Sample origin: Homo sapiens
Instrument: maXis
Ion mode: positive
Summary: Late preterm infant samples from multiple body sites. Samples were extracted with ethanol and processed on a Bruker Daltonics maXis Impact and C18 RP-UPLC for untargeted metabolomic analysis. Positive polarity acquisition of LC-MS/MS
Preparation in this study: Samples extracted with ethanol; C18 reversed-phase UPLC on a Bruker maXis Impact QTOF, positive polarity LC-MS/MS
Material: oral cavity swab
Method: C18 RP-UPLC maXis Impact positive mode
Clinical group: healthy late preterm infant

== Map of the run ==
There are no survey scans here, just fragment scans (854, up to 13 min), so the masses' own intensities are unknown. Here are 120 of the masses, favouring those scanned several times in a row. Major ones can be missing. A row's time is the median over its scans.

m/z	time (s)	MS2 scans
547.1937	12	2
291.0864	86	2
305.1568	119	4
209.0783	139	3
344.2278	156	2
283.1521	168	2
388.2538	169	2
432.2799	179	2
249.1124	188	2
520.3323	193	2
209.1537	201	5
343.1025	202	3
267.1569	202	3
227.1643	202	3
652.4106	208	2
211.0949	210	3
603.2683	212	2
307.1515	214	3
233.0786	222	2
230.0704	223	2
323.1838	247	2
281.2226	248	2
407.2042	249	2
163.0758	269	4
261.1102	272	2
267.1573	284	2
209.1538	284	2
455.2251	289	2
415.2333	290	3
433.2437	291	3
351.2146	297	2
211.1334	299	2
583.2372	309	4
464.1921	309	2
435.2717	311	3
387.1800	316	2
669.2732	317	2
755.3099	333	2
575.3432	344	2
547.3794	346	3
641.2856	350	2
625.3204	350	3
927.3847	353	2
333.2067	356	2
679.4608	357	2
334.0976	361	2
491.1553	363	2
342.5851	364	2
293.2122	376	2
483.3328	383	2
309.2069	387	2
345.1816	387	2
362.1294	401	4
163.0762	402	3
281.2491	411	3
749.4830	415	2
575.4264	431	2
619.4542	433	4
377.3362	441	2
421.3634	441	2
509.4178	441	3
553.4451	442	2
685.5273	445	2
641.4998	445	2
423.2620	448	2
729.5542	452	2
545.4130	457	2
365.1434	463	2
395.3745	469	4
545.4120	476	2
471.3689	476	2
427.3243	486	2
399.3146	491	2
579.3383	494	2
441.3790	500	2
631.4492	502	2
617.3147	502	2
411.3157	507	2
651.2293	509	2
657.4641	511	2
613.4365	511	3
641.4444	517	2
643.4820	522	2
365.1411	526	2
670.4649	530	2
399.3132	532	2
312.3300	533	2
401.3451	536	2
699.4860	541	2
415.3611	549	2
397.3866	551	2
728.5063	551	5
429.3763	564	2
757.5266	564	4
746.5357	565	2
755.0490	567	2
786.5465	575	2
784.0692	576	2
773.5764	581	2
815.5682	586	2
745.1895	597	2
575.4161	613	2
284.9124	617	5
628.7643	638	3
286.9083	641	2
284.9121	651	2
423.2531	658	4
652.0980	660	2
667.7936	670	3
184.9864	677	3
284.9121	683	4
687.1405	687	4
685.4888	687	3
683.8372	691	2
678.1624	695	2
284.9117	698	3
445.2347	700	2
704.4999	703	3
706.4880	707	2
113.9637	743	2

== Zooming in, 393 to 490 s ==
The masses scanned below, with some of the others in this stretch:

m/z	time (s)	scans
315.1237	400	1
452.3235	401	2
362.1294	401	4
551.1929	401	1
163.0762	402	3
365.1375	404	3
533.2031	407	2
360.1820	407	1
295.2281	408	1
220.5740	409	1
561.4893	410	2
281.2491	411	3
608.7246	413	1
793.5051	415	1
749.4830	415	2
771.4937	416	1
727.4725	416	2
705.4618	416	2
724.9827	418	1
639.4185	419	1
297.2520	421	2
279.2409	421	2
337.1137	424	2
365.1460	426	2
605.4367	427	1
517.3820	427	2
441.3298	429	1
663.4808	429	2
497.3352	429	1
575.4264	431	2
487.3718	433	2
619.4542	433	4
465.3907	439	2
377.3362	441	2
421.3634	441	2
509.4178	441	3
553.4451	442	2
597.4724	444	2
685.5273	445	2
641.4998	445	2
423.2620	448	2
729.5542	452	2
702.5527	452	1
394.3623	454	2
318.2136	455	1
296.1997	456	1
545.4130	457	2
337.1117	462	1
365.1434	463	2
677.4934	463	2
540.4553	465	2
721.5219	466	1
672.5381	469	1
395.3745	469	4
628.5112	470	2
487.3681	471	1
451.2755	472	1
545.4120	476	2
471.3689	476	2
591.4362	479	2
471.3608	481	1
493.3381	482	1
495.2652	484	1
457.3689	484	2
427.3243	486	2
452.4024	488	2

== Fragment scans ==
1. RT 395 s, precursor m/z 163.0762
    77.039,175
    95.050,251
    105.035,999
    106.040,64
Best ion formula, uncertain: C10H11O2+. A better scan would help confirm this. Some main peaks are unassigned, so the spectrum may be mixed.

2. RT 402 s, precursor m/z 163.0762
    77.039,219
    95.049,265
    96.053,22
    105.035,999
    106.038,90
Best ion formula, uncertain: C10H11O2+. A better scan would help confirm this. Some main peaks are unassigned, so the spectrum may be mixed.

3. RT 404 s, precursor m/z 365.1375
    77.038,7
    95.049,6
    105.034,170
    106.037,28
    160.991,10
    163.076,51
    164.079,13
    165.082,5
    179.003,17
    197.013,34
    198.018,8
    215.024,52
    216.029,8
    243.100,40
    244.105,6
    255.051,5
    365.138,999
Tentatively Di(propylene glycol) dibenzoate, CC(COCC(C)OC(=O)c1ccccc1)OC(=O)c1ccccc1 (C20H22O5, [M+Na]+). Class: Benzene and substituted derivatives.
Peak assignments:
- m/z 365.138 C20H22NaO5+ (precursor)
- m/z 163.076 C10H11O2+
- m/z 105.034 C7H5O+
- m/z 77.038 C6H5+
Possible structures for C20H22O5 [M+Na]+ (probability):
- Di(propylene glycol) dibenzoate, CC(COCC(C)OC(=O)c1ccccc1)OC(=O)c1ccccc1: 0.55
- 2-(2-benzoyloxypropoxy)propyl benzoate, CC(COC(=O)c1ccccc1)OCC(C)OC(=O)c1ccccc1: 0.16
- 2-(1-benzoyloxypropan-2-yloxy)propyl benzoate, CC(COC(=O)c1ccccc1)OC(C)COC(=O)c1ccccc1: 0.07
- not listed: 0.22

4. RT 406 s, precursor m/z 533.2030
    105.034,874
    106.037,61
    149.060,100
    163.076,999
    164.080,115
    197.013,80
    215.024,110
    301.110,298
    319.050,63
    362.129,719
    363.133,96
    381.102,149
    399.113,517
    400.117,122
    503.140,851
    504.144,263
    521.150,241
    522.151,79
Best ion formula, uncertain: C26H26FN8O4+. This spectrum alone may not be enough to confirm it.
Possible structures for C26H25FN8O4 [M+H]+ (probability):
- C#CCN(Cc1cc2c(=O)[nH]c(C)nc2cc1C)c1ccc(C(=O)NC(CCc2nn[nH]n2)C(=O)O)c(F)c1: 0.50
- not listed: 0.50

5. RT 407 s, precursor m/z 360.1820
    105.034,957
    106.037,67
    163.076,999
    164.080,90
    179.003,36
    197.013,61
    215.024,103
Tentatively Di(propylene glycol) dibenzoate, CC(COCC(C)OC(=O)c1ccccc1)OC(=O)c1ccccc1 (C20H22O5, [M+NH4]+). Class: Benzene and substituted derivatives.
Peak assignments:
- m/z 163.076 C10H11O2+ (loss of C10H15NO3)
- m/z 105.034 C7H5O+
Possible structures for C20H22O5 [M+NH4]+ (probability):
- Di(propylene glycol) dibenzoate, CC(COCC(C)OC(=O)c1ccccc1)OC(=O)c1ccccc1: 0.62
- 2-(2-benzoyloxypropoxy)propyl benzoate, CC(COC(=O)c1ccccc1)OCC(C)OC(=O)c1ccccc1: 0.14
- 2-(1-benzoyloxypropan-2-yloxy)propyl benzoate, CC(COC(=O)c1ccccc1)OC(C)COC(=O)c1ccccc1: 0.06
- 3-(3-benzoyloxypropoxy)propyl benzoate, O=C(OCCCOCCCOC(=O)c1ccccc1)c1ccccc1: 0.04
- not listed: 0.14

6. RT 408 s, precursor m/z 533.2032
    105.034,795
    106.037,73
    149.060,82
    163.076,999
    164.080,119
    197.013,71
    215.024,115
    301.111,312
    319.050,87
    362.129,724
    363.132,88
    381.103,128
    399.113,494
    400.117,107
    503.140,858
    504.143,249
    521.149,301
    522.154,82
Best ion formula, uncertain: C26H26FN8O4+. This spectrum alone may not be enough to confirm it.
Possible structures for C26H25FN8O4 [M+H]+ (probability):
- C#CCN(Cc1cc2c(=O)[nH]c(C)nc2cc1C)c1ccc(C(=O)NC(CCc2nn[nH]n2)C(=O)O)c(F)c1: 0.50
- not listed: 0.50

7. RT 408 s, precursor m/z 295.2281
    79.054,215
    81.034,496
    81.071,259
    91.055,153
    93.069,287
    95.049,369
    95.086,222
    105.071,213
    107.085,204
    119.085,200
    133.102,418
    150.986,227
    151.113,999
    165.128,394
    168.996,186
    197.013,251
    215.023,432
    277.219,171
Tentatively the lipid FA 18:3;O (C18H30O3, [M+H]+).
Peak assignments:
- m/z 165.128 C11H17O+ (loss of C7H14O2)
- m/z 151.113 C10H15O+ (loss of C8H16O2)
- m/z 133.102 C10H13+ (loss of C8H18O3)
- m/z 119.085 C9H11+ (loss of C9H20O3)
- m/z 107.085 C8H11+ (loss of C10H20O3)
- m/z 95.086 C7H11+
- m/z 95.049 C6H7O+
- m/z 93.069 C7H9+
- m/z 91.055 C7H7+
- m/z 81.071 C6H9+
- m/z 81.034 C5H5O+
- m/z 79.054 C6H7+

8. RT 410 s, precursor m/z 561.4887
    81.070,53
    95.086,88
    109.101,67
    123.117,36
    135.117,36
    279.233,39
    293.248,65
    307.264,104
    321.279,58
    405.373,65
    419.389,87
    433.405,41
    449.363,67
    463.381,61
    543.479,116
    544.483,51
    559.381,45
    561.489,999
Best ion formula, uncertain: C36H65O4+. Class: Fatty Acyls.
Peak assignments:
- m/z 561.489 C36H65O4+ (precursor)
- m/z 543.479 C36H63O3+ (loss of H2O)
- m/z 463.381 C29H51O4+ (loss of C7H14)
- m/z 449.363 C28H49O4+ (loss of C8H16)
- m/z 433.405 C29H53O2+ (loss of C7H12O2)
- m/z 419.389 C28H51O2+ (loss of C8H14O2)
- m/z 405.373 C27H49O2+ (loss of C9H16O2)
- m/z 321.279 C21H37O2+
- m/z 307.264 C20H35O2+
- m/z 293.248 C19H33O2+
- m/z 279.233 C18H31O2+
- m/z 135.117 C10H15+
- m/z 123.117 C9H15+
- m/z 109.101 C8H13+
- m/z 95.086 C7H11+
- m/z 81.070 C6H9+

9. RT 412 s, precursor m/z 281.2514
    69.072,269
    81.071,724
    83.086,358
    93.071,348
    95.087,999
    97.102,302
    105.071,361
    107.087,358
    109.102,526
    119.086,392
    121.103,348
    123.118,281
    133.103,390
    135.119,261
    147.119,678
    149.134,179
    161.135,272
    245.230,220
Precursor loses 2 H2O to 245.230. By mass alone: 81.071 C6H9+.

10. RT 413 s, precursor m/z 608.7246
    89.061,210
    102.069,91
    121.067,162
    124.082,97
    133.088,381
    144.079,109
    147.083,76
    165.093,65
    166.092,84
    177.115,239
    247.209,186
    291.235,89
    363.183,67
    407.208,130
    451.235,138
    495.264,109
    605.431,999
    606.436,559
By mass alone: 89.061 C4H9O2+.

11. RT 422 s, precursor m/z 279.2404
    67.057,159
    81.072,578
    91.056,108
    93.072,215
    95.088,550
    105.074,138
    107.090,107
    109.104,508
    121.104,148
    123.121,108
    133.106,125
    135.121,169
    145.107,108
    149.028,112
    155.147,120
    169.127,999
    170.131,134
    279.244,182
Unknown.

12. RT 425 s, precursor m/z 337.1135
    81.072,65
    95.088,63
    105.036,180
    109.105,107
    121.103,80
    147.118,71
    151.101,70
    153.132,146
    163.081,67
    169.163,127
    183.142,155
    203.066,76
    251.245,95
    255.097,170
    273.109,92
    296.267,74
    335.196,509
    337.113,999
By mass alone: 147.118 C11H15+.

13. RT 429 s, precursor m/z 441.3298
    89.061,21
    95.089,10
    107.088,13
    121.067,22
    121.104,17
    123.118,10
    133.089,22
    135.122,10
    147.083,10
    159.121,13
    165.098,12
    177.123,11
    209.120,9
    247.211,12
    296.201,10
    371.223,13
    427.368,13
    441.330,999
Best ion formula, uncertain: C24H45N2O5+. A better scan would help confirm this.

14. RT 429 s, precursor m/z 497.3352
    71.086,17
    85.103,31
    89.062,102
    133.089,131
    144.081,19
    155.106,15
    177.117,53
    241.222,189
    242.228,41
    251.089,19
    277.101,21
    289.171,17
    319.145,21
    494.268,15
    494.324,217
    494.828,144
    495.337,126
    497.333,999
By mass alone: 144.081 C10H10N+, 71.086 C5H11+.

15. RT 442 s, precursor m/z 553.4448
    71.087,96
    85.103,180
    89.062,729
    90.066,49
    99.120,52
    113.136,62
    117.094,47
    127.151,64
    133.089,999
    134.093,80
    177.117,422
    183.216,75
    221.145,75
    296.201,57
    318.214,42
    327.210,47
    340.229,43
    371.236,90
Best ion formula, uncertain: C28H61N2O8+. Another ion of the same compound would help confirm this. Some main peaks are unassigned, so the spectrum may be mixed.

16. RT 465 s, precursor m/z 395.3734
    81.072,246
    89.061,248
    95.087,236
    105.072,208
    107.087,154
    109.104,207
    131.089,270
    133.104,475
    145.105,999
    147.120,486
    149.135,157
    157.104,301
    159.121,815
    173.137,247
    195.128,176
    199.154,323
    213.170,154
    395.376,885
By mass alone: 95.087 C7H11+, 89.061 C4H9O2+.

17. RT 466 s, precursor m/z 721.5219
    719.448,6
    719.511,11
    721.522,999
Best ion formula, uncertain: C40H74NaO9+. Another ion of the same compound would help confirm this.

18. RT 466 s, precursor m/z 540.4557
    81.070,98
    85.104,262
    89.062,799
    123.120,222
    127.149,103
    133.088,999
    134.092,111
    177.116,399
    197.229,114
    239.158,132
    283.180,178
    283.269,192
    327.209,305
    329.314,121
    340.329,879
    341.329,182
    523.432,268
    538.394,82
Precursor loses NH3 to 523.432. By mass alone: 81.070 C6H9+.

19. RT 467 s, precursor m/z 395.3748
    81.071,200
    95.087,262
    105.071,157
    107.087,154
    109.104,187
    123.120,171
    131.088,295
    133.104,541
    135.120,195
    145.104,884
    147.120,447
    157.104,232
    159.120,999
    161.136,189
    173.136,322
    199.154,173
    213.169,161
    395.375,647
Unknown.

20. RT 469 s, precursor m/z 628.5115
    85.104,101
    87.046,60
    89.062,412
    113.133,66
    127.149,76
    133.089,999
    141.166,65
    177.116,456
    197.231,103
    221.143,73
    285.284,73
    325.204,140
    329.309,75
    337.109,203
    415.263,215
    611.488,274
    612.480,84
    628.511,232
Precursor loses NH3 to 611.488. By mass alone: 127.149 C9H19+, 113.133 C8H17+.

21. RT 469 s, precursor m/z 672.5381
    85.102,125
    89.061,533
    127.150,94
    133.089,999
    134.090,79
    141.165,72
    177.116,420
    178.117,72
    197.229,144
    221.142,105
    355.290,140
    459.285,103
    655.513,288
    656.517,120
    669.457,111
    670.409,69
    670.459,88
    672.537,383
Best ion formula, uncertain: C38H74NO8+. This spectrum alone may not be enough to confirm it.
Peak assignments:
- m/z 672.537 C38H74NO8+ (precursor)
- m/z 655.513 C38H71O8+ (loss of NH3)
- m/z 221.142 C13H19NO2+•
- m/z 177.116 C11H15NO+•
- m/z 85.102 C6H13+

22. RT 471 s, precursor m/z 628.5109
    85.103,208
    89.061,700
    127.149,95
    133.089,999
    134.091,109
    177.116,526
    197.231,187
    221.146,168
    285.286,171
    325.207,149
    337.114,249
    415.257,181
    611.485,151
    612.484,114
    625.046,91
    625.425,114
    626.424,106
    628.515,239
Precursor loses NH3 to 611.485. By mass alone: 127.149 C9H19+.

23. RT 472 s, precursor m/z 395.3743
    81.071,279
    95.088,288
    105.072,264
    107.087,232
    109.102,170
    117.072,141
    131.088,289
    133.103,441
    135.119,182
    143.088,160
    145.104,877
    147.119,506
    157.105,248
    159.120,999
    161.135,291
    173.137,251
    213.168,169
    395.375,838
By mass alone: 109.102 C8H13+.

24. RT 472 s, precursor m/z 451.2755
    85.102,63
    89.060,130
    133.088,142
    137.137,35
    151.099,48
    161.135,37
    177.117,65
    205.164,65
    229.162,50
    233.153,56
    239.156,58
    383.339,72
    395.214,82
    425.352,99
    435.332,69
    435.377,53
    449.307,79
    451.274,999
Precursor loses C4H8 to 395.214. By mass alone: 89.060 C4H9O2+, 85.102 C6H13+.

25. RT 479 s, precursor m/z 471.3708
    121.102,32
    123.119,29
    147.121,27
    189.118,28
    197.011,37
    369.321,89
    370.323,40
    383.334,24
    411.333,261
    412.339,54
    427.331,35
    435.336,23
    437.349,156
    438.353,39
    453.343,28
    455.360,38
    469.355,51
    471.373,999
By mass alone: 121.102 C9H13+.

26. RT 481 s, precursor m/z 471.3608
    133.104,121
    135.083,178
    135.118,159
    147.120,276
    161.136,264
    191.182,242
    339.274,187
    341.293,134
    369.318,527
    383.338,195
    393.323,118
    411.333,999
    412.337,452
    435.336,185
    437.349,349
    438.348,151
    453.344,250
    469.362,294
Best ion formula, uncertain: C29H47N2O3+. A better scan would help confirm this.

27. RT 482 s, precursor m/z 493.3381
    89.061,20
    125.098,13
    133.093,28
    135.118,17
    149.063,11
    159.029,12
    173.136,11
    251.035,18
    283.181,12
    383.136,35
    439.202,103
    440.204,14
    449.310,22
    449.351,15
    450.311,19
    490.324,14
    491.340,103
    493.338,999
Precursor loses CO2 to 449.351. By mass alone: 135.118 C10H15+, 89.061 C4H9O2+.

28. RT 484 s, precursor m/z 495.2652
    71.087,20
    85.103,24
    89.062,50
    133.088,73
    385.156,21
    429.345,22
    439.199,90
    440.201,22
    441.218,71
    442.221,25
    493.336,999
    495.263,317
The ion is C30H40O4P+. A better scan would help confirm this. Some main peaks are unassigned, so the spectrum may be mixed.

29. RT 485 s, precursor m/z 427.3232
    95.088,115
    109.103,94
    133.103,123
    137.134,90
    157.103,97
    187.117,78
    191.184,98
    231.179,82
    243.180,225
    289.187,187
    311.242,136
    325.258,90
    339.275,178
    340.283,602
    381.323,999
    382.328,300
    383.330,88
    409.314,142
Precursor loses H2O to 409.314.

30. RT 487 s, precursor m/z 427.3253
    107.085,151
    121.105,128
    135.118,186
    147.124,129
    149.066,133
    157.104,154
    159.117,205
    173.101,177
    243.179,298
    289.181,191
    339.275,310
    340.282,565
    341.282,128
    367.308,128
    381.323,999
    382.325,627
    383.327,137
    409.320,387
By mass alone: 159.117 C12H15+, 147.124 C5H15N4O+, 107.085 C8H11+.

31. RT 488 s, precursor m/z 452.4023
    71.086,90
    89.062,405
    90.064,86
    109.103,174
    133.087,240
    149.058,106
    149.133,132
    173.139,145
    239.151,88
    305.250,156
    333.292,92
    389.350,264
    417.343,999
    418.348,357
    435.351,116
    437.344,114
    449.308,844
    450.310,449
By mass alone: 173.139 C7H17N4O+, 149.133 C11H17+, 71.086 C5H11+.

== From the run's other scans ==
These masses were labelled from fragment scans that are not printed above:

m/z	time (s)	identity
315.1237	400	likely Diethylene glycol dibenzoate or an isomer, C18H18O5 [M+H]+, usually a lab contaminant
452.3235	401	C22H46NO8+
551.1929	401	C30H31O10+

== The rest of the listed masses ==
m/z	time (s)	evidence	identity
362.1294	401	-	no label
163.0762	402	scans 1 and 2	tentatively C10H11O2+ (the spectrum may be mixed)
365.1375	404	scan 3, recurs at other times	tentatively Di(propylene glycol) dibenzoate, C20H22O5 [M+Na]+, usually a lab contaminant (perhaps background, or a peak's tail)
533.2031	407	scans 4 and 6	tentatively C26H26FN8O4+
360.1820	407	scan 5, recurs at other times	tentatively Di(propylene glycol) dibenzoate, C20H22O5 [M+NH4]+, usually a lab contaminant (perhaps background, or a peak's tail)
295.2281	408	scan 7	tentatively FA 18:3;O, C18H30O3 [M+H]+
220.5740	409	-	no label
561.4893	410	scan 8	tentatively C36H65O4+
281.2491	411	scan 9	no label
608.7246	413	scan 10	no label
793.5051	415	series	probably a PEG-type polymer or detergent, in a series 44.026 Da apart in neutral mass
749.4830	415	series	probably a PEG-type polymer or detergent, in a series 44.026 Da apart in neutral mass
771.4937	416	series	probably a PEG-type polymer or detergent, in a series 44.026 Da apart in neutral mass
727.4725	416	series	probably a PEG-type polymer or detergent, in a series 44.026 Da apart in neutral mass
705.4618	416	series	probably a PEG-type polymer or detergent, in a series 44.026 Da apart in neutral mass
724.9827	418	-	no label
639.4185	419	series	probably a PEG-type polymer or detergent, in a series 44.026 Da apart in neutral mass
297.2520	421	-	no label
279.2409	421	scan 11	no label
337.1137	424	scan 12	no label
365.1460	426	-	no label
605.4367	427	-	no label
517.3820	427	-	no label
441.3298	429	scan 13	tentatively C24H45N2O5+
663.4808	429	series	probably a PEG-type polymer or detergent, in a series 44.026 Da apart in neutral mass
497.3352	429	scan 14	no label
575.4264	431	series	probably a PEG-type polymer or detergent, in a series 44.026 Da apart in neutral mass
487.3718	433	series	probably a PEG-type polymer or detergent, in a series 44.026 Da apart in neutral mass
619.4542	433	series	probably a PEG-type polymer or detergent, in a series 44.026 Da apart in neutral mass
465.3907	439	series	probably a PEG-type polymer or detergent, in a series 44.026 Da apart in neutral mass
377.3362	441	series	probably a PEG-type polymer or detergent, in a series 44.026 Da apart in neutral mass
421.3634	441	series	probably a PEG-type polymer or detergent, in a series 44.026 Da apart in neutral mass
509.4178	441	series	probably a PEG-type polymer or detergent, in a series 44.026 Da apart in neutral mass
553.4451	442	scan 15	tentatively C28H61N2O8+ (the spectrum may be mixed)
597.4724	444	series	probably a PEG-type polymer or detergent, in a series 44.026 Da apart in neutral mass
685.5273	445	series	probably a PEG-type polymer or detergent, in a series 44.026 Da apart in neutral mass
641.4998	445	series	probably a PEG-type polymer or detergent, in a series 44.026 Da apart in neutral mass
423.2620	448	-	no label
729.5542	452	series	probably a PEG-type polymer or detergent, in a series 44.026 Da apart in neutral mass
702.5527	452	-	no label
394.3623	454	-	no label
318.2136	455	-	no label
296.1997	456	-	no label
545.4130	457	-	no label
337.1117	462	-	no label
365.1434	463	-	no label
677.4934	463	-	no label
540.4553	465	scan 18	no label
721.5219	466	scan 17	tentatively C40H74NaO9+
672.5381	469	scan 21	tentatively C38H74NO8+
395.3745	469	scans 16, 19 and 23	no label
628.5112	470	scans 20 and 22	no label
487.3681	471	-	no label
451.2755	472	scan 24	no label
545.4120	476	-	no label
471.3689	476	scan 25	no label
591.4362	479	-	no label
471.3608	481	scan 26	tentatively C29H47N2O3+
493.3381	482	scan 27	no label
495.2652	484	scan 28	probably C30H40O4P+ (the spectrum may be mixed)
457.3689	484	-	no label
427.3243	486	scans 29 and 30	no label
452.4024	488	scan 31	no label